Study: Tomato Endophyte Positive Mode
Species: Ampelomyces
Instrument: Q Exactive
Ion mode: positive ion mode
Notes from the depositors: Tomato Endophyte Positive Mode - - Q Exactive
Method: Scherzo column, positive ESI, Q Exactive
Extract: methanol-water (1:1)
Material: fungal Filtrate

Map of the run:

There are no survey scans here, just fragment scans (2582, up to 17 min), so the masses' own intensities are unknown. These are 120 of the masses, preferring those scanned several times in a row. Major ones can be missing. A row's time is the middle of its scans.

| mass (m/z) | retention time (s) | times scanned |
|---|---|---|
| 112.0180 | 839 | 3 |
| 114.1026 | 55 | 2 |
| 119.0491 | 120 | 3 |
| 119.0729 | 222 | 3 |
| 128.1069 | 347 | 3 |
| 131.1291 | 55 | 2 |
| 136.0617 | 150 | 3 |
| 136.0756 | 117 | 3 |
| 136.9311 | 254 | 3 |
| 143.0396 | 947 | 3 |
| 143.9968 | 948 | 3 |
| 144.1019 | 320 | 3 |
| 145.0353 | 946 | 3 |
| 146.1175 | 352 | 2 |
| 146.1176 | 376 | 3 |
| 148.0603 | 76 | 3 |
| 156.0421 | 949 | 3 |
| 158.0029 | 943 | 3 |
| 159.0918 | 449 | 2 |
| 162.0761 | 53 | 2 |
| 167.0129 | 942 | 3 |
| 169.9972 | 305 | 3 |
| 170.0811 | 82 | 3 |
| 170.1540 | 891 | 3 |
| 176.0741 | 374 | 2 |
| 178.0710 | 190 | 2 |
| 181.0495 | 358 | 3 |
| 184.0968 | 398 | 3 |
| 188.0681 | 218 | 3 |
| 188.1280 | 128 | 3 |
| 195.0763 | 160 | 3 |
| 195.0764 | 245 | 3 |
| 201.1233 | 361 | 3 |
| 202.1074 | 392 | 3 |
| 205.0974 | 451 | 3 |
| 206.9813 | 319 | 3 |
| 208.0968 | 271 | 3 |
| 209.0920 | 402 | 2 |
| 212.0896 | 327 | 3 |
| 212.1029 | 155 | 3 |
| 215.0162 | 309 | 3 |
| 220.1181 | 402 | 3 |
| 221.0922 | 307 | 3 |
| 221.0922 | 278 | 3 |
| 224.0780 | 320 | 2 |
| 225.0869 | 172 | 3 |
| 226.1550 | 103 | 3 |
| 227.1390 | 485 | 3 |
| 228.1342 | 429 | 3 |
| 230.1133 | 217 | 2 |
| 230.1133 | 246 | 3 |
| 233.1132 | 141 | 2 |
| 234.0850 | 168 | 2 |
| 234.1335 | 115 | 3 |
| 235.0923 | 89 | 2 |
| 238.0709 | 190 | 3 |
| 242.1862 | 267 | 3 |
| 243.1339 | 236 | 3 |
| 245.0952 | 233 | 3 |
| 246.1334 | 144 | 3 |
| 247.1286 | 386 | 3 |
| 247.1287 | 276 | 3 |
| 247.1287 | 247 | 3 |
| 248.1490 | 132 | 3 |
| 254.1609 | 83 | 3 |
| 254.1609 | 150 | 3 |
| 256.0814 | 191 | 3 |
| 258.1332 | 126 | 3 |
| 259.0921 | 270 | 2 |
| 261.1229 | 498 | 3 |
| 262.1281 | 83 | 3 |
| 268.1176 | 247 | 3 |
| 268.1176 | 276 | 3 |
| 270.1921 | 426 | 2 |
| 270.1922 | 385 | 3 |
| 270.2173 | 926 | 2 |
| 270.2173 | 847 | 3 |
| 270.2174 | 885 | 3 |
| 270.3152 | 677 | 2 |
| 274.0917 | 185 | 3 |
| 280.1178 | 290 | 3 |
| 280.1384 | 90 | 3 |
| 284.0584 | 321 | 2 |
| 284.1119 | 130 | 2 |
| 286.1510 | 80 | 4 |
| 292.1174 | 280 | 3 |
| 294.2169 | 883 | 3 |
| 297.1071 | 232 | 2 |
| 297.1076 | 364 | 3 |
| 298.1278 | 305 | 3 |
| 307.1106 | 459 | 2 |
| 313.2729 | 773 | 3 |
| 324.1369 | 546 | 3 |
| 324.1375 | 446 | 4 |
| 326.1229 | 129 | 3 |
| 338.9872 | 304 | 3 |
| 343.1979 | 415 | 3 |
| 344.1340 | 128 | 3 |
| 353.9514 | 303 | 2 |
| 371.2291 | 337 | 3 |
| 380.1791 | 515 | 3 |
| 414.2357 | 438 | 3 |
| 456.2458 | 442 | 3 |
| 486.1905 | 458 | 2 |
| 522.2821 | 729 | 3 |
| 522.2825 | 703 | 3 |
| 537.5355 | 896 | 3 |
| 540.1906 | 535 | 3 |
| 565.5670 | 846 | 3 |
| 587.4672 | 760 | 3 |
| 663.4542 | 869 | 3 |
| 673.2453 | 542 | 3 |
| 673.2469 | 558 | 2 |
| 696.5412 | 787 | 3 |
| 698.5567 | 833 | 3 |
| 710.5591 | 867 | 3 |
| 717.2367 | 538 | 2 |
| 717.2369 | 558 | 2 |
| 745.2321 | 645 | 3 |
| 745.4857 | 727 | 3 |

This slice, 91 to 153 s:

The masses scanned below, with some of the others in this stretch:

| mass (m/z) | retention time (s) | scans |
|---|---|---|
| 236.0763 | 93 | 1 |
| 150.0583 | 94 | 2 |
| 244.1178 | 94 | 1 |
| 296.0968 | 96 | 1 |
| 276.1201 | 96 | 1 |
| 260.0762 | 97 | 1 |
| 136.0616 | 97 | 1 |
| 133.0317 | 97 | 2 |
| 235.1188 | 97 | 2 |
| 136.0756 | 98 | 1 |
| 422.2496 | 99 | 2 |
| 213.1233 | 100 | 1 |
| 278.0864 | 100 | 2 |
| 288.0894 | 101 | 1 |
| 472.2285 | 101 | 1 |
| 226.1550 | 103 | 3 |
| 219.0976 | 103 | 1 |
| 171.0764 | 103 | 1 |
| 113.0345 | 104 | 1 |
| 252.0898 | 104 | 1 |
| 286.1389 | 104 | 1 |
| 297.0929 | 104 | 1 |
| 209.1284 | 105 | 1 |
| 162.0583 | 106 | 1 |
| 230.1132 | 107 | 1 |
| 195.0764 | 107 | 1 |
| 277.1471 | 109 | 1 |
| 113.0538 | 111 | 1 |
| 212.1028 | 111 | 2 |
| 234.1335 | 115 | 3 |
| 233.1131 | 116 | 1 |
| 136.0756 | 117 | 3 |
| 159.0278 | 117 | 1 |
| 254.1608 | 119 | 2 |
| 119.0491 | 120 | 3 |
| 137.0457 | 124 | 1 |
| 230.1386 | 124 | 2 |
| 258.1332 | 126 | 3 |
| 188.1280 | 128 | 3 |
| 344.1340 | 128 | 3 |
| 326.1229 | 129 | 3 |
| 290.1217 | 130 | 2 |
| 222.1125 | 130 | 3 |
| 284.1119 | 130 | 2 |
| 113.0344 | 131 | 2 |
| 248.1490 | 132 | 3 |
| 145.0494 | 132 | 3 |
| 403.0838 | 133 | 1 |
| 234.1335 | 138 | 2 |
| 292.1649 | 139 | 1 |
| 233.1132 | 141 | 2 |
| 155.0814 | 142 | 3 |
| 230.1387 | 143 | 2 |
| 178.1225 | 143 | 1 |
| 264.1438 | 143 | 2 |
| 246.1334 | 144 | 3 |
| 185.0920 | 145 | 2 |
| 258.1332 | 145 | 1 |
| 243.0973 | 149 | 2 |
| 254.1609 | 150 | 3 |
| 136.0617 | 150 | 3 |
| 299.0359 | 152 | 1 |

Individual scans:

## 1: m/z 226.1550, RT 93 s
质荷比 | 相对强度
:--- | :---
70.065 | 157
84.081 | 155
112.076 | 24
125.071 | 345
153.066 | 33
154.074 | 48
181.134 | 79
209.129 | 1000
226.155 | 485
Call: Likely formula C11H19N3O2 ([M+H]+, ion C11H20N3O2+).

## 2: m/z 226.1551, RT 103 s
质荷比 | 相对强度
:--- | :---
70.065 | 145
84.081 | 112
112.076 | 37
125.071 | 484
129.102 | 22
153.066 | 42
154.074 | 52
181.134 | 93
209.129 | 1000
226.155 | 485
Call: Peaks explained: 209.129 C11H17N2O2+, 125.071 C6H9N2O+. Likely formula C11H19N3O2 ([M+H]+, ion C11H20N3O2+).

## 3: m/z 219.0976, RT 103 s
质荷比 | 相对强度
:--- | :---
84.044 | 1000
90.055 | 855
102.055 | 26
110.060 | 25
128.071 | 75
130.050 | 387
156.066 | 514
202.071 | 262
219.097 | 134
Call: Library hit: Gamma-Glutamylalanine; C8H14N2O5; [M+H]+; O=C(O)C(N)CCC(=O)NC(C)C(=O)O. Regioisomers cannot be ruled out by MS2.

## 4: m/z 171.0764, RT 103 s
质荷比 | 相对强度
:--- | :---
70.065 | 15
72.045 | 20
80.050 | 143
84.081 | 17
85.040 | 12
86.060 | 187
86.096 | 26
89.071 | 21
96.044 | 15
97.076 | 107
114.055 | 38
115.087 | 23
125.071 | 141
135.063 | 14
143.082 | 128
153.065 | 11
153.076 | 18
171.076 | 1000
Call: Peaks explained: 86.060 C4H8NO+, 80.050 C5H6N+. Ion formula C7H11N2O3+; adduct and structure open. May be an in-source fragment.

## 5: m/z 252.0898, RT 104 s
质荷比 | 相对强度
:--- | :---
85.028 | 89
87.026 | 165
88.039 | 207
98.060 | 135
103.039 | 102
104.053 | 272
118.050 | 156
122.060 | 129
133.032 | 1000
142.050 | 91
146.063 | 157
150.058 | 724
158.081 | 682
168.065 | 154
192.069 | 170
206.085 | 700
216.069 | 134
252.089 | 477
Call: Peaks explained: 150.058 C5H12NO2S+, 133.032 C5H9O2S+. Likely formula C9H17NO5S ([M+H]+, ion C9H18NO5S+). Likely class: Carboxylic acids and derivatives.
Candidates for C9H17NO5S [M+H]+, with the chance of each:
  CSCCC(NC(=O)CC(O)CO)C(=O)O (in silico), p=0.12
  CSCCC(NCC(O)CC(=O)O)C(=O)O (in silico), p=0.03
  not listed, p=0.85

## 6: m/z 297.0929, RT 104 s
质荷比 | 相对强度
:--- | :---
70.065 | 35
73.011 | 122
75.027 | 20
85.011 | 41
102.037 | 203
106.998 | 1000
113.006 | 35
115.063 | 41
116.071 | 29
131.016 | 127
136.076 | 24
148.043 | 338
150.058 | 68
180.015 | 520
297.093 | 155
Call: [M+H]+, C10H20N2O4S2, CC(C)(SSC(C)(C)C(N)C(=O)O)C(N)C(=O)O, Penicillamine disulfide [level 2]

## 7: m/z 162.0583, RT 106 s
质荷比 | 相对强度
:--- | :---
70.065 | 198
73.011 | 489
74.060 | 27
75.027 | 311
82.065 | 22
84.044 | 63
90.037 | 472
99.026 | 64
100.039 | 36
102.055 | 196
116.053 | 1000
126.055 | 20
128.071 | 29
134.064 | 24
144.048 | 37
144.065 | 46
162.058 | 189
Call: Fragments: 116.053 C5H10NS+, 90.037 C3H8NS+, 73.011 C3H5S+. Ion formula C6H12NO2S+; adduct and structure open.
Candidates for C6H11NO2S [M+H]+, with the chance of each:
  2-methyl-1,3-thiazinane-4-carboxylic acid, CC1NC(C(=O)O)CCS1, p=0.07
  2-(ethenylamino)-4-sulfanylbutanoic acid, C=CNC(CCS)C(=O)O, p=0.06
  O=C1SCCC1NCCO (in silico), p=0.05
  not listed, p=0.82

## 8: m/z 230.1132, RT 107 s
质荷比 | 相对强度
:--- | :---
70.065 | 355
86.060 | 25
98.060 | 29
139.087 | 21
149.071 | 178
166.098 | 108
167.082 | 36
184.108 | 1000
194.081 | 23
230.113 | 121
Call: Fragment formulas: 184.108 C8H14N3O2+, 166.098 C8H12N3O+, 149.071 C8H9N2O+, 70.065 C4H8N+. Likely formula C9H15N3O4 ([M+H]+, ion C9H16N3O4+).

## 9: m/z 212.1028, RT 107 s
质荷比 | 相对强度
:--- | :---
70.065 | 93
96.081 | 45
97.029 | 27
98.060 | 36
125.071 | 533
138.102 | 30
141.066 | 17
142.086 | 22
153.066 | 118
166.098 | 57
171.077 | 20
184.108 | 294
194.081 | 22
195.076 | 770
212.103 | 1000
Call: Ion formula C9H14N3O3+; adduct and structure open.

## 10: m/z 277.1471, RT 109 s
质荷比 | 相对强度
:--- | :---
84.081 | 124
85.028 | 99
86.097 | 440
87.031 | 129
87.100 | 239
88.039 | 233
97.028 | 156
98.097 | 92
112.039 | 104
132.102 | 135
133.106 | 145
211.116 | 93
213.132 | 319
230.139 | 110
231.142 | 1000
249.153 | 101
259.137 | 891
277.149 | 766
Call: Neutral losses: H2O to 259.137, CO to 249.153, CH2O2 to 231.142, CH2O2 + H2O to 213.132. Best ion formula, uncertain: C12H22NO6+. What was isolated is the M+1 isotope of that ion.

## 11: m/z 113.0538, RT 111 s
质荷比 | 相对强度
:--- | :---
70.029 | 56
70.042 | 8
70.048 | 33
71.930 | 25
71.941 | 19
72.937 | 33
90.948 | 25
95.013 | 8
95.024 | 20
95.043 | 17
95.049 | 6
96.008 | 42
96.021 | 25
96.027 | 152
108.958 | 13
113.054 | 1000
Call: Neutral losses: NH3 to 96.027, H2O to 95.043, HNCO to 70.048. Ion formula C4H6N3O+; adduct and structure open. What was isolated is the M+1 isotope of that ion.

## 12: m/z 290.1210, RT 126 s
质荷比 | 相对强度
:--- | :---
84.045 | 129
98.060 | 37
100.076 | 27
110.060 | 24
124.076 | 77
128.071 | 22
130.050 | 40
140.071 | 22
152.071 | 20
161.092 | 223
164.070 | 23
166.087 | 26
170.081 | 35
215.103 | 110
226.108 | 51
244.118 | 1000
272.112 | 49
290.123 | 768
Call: By mass alone: 161.092 C6H13N2O3+, 124.076 C7H10NO+, 84.045 C4H6NO+. Formula: undetermined. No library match.

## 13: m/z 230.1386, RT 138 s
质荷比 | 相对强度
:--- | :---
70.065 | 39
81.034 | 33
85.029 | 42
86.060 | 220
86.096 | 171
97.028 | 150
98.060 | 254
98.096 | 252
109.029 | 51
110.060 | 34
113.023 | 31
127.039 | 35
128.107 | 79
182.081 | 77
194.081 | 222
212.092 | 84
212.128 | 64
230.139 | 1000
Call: Ion formula C11H20NO4+; adduct and structure open.

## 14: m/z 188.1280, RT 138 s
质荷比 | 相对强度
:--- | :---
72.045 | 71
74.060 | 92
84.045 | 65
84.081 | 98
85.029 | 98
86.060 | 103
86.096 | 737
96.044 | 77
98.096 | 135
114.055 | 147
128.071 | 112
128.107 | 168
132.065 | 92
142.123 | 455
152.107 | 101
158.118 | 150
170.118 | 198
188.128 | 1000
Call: Assigned product ions: 170.118 C9H16NO2+, 158.118 C8H16NO2+, 142.123 C8H16NO+, 128.107 C7H14NO+, 114.055 C5H8NO2+, 86.096 C5H12N+. Ion formula C9H18NO3+; adduct and structure open. May be an in-source fragment.

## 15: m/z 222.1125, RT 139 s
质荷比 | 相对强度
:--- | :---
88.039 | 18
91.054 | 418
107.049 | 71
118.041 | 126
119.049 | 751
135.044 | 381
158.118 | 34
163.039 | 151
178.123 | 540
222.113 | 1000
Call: Ion formula C12H16NO3+; adduct and structure open.

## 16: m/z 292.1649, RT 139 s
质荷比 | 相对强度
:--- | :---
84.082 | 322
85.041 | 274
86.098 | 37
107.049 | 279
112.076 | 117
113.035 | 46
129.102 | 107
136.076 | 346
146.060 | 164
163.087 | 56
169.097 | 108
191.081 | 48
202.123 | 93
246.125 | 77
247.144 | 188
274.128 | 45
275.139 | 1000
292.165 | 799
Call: Neutral losses: NH3 to 275.139, CH3NO to 247.144. Likely formula C15H21N3O3 ([M+H]+, ion C15H22N3O3+).

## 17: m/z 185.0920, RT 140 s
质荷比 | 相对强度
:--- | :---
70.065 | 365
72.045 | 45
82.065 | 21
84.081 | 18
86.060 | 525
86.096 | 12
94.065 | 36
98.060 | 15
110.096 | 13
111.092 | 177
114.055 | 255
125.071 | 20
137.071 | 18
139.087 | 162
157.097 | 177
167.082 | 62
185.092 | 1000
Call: Assigned ions: 114.055 C5H8NO2+, 86.060 C4H8NO+, 70.065 C4H8N+. Ion formula C8H13N2O3+; adduct and structure open.
Candidates for C8H12N2O3 [M+H]+, with the chance of each:
  S,R,R-cyclo(Ala, OHPro), CC1N=C(O)C2CC(O)CN2C1=O, p=0.20
  O=C1NC(CO)C(=O)N2CCCC12, p=0.04
  not listed, p=0.76

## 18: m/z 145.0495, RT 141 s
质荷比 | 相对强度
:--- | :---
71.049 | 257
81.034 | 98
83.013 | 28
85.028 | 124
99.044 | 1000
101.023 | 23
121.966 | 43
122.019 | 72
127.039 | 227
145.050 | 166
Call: Ion formula C6H9O4+; adduct and structure open.

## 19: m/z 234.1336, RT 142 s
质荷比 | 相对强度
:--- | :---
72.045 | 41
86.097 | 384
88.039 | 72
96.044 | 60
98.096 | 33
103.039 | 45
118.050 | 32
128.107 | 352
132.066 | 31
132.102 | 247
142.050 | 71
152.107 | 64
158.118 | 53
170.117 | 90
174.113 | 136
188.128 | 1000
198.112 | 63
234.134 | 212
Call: Fragments: 188.128 C9H18NO3+, 132.102 C6H14NO2+, 128.107 C7H14NO+, 86.097 C5H12N+. Likely formula C10H19NO5 ([M+H]+, ion C10H20NO5+).
Candidates for C10H19NO5 [M+H]+, with the chance of each:
  CC(C)CC(NCC(O)CC(=O)O)C(=O)O (in silico), p=0.16
  CC(C)CC(NCCC(O)C(=O)O)C(=O)O, p=0.11
  not listed, p=0.73

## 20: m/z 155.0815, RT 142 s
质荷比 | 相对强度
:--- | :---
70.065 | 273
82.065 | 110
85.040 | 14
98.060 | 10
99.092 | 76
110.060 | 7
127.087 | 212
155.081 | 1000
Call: Fragment formulas: 127.087 C6H11N2O+, 99.092 C5H11N2+, 85.040 C3H5N2O+, 82.065 C5H8N+, 70.065 C4H8N+. Ion formula C7H11N2O2+; adduct and structure open.

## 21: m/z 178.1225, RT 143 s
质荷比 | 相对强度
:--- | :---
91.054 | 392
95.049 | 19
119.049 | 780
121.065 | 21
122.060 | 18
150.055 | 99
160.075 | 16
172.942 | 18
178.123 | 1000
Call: Ion formula C11H16NO+; adduct and structure open.
Candidates for C11H16NO [M]+, with the chance of each:
  [(E)-2-(4-hydroxyphenyl)ethenyl]-trimethylazanium, C[N+](C)(C)C=Cc1ccc(O)cc1, p=0.12
  trimethyl(phenacyl)azanium, C[N+](C)(C)CC(=O)c1ccccc1, p=0.10
  trimethyl-(4-methylbenzoyl)azanium, Cc1ccc(C(=O)[N+](C)(C)C)cc1, p=0.06
  (2-formylphenyl)methyl-trimethylazanium, C[N+](C)(C)Cc1ccccc1C=O, p=0.05
  not listed, p=0.67

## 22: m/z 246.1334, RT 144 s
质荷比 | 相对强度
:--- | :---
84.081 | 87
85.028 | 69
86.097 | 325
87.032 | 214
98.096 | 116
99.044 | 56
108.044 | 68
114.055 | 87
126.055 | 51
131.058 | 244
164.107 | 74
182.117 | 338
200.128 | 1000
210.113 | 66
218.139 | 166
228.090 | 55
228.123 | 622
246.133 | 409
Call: Ion formula C11H20NO5+; adduct and structure open.

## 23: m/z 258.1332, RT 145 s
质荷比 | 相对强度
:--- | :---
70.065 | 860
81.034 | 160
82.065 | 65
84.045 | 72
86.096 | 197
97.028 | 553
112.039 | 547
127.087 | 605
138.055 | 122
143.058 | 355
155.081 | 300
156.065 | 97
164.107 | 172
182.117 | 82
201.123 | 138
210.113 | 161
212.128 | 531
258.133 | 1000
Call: Ion formula C12H20NO5+; adduct and structure open.

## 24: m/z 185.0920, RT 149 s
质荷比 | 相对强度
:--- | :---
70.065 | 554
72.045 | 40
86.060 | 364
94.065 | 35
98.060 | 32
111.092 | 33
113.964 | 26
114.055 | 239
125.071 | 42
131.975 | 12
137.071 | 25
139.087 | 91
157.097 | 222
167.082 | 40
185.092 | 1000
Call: Peaks explained: 114.055 C5H8NO2+, 86.060 C4H8NO+, 70.065 C4H8N+. Ion formula C8H13N2O3+; adduct and structure open.
Candidates for C8H12N2O3 [M+H]+, with the chance of each:
  S,R,R-cyclo(Ala, OHPro), CC1N=C(O)C2CC(O)CN2C1=O, p=0.20
  O=C1NC(CO)C(=O)N2CCCC12, p=0.04
  not listed, p=0.76

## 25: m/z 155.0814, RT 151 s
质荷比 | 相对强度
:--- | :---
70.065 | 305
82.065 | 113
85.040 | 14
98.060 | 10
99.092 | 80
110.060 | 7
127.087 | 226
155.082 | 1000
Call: Assigned product ions: 127.087 C6H11N2O+, 70.065 C4H8N+. [M+H]+ of C7H10N2O2: Cyclo-prolylglycine, O=C1NCC(=O)N2CCCC12, or an isomer much like it.

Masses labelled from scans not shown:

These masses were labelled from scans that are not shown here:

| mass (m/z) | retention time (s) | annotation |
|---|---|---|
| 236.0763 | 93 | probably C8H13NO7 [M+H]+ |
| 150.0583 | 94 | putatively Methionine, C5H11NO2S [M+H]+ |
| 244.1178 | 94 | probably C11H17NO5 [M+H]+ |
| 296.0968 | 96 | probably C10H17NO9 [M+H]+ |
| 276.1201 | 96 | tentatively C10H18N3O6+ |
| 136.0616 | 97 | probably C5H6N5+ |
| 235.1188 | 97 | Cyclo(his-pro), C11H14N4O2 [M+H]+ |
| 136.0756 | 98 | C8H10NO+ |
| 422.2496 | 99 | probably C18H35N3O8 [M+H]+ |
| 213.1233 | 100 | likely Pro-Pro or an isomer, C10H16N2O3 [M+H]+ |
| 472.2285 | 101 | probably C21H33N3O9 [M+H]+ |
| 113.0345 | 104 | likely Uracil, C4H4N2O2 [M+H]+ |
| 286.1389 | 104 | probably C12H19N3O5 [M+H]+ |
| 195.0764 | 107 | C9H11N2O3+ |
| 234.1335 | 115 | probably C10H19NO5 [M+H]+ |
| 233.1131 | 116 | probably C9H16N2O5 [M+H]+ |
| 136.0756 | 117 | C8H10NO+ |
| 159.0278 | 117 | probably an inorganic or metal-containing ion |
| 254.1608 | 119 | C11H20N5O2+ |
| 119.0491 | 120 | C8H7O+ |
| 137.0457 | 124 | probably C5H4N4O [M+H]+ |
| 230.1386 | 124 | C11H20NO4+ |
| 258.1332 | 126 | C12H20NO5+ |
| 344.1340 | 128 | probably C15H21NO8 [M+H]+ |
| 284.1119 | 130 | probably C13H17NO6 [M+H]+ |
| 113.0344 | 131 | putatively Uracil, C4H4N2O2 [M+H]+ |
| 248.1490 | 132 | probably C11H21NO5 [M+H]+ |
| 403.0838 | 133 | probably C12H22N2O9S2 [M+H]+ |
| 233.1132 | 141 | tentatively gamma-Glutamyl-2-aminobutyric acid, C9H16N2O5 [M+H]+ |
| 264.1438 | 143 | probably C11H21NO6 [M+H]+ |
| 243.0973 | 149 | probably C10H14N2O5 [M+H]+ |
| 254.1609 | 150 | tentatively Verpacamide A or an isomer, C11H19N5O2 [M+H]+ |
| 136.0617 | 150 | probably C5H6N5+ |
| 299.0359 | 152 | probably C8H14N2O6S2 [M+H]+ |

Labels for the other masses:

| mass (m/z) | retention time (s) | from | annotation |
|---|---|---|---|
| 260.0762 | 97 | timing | probably [M+H-2H2O]+ of the molecule that gives 296.0968 (C10H17NO9) |
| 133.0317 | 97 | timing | probably [M+H-NH3]+ of the molecule that gives 150.0583 (putatively Methionine) |
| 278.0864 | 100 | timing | probably [M+H-H2O]+ of the molecule that gives 296.0968 (C10H17NO9) |
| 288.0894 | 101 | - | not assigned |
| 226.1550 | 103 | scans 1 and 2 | probably C11H19N3O2 [M+H]+ |
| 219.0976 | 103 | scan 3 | putatively Gamma-Glutamylalanine, C8H14N2O5 [M+H]+ |
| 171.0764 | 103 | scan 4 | C7H11N2O3+ |
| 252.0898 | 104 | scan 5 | probably C9H17NO5S [M+H]+ |
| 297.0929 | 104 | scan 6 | putatively Penicillamine disulfide, C10H20N2O4S2 [M+H]+ |
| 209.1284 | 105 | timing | probably [M+H-NH3]+ of the molecule that gives 226.1550 (C11H19N3O2) |
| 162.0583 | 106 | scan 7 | C6H12NO2S+ |
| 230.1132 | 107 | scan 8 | probably C9H15N3O4 [M+H]+ |
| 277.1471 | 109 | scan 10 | perhaps an isotope peak of C12H22NO6+ |
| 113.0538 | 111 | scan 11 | perhaps an isotope peak of C4H6N3O+ |
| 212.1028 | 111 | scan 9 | C9H14N3O3+ |
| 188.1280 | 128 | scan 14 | C9H18NO3+ |
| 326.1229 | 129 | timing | probably [M+H-H2O]+ of the molecule that gives 344.1340 (C15H21NO8) |
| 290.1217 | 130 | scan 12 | not assigned |
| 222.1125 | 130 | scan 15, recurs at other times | C12H16NO3+ (perhaps background, or a peak's tail) |
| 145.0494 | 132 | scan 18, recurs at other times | C6H9O4+ (perhaps background, or a peak's tail) |
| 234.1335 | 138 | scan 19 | probably C10H19NO5 [M+H]+ |
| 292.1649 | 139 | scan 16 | probably C15H21N3O3 [M+H]+ |
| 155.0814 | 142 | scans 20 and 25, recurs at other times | Cyclo-prolylglycine or an isomer, C7H10N2O2 [M+H]+ (perhaps background, or a peak's tail) |
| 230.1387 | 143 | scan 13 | C11H20NO4+ |
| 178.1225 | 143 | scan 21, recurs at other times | C11H16NO+ (perhaps background, or a peak's tail) |
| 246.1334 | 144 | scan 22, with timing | probably [M+H-H2O]+ of the molecule that gives 264.1438 (C11H21NO6) |
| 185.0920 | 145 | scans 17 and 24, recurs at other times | C8H13N2O3+ (perhaps background, or a peak's tail) |
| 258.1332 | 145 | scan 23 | C12H20NO5+ |

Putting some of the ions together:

- At 94 s, 2 masses probably come from one molecule, putatively Methionine (C5H11NO2S): 150.0583 [M+H]+ and 133.0317 [M+H-NH3]+.
- At 96 s, 3 masses probably come from one molecule, C10H17NO9: 296.0968 [M+H]+, 278.0864 [M+H-H2O]+ and 260.0762 [M+H-2H2O]+.
- At 103 s, 2 masses probably come from one molecule, C11H19N3O2: 226.1550 [M+H]+ and 209.1284 [M+H-NH3]+.
- At 128 s, 2 masses probably come from one molecule, C15H21NO8: 344.1340 [M+H]+ and 326.1229 [M+H-H2O]+.
- At 143 s, 2 masses probably come from one molecule, C11H21NO6: 264.1438 [M+H]+ and 246.1334 [M+H-H2O]+.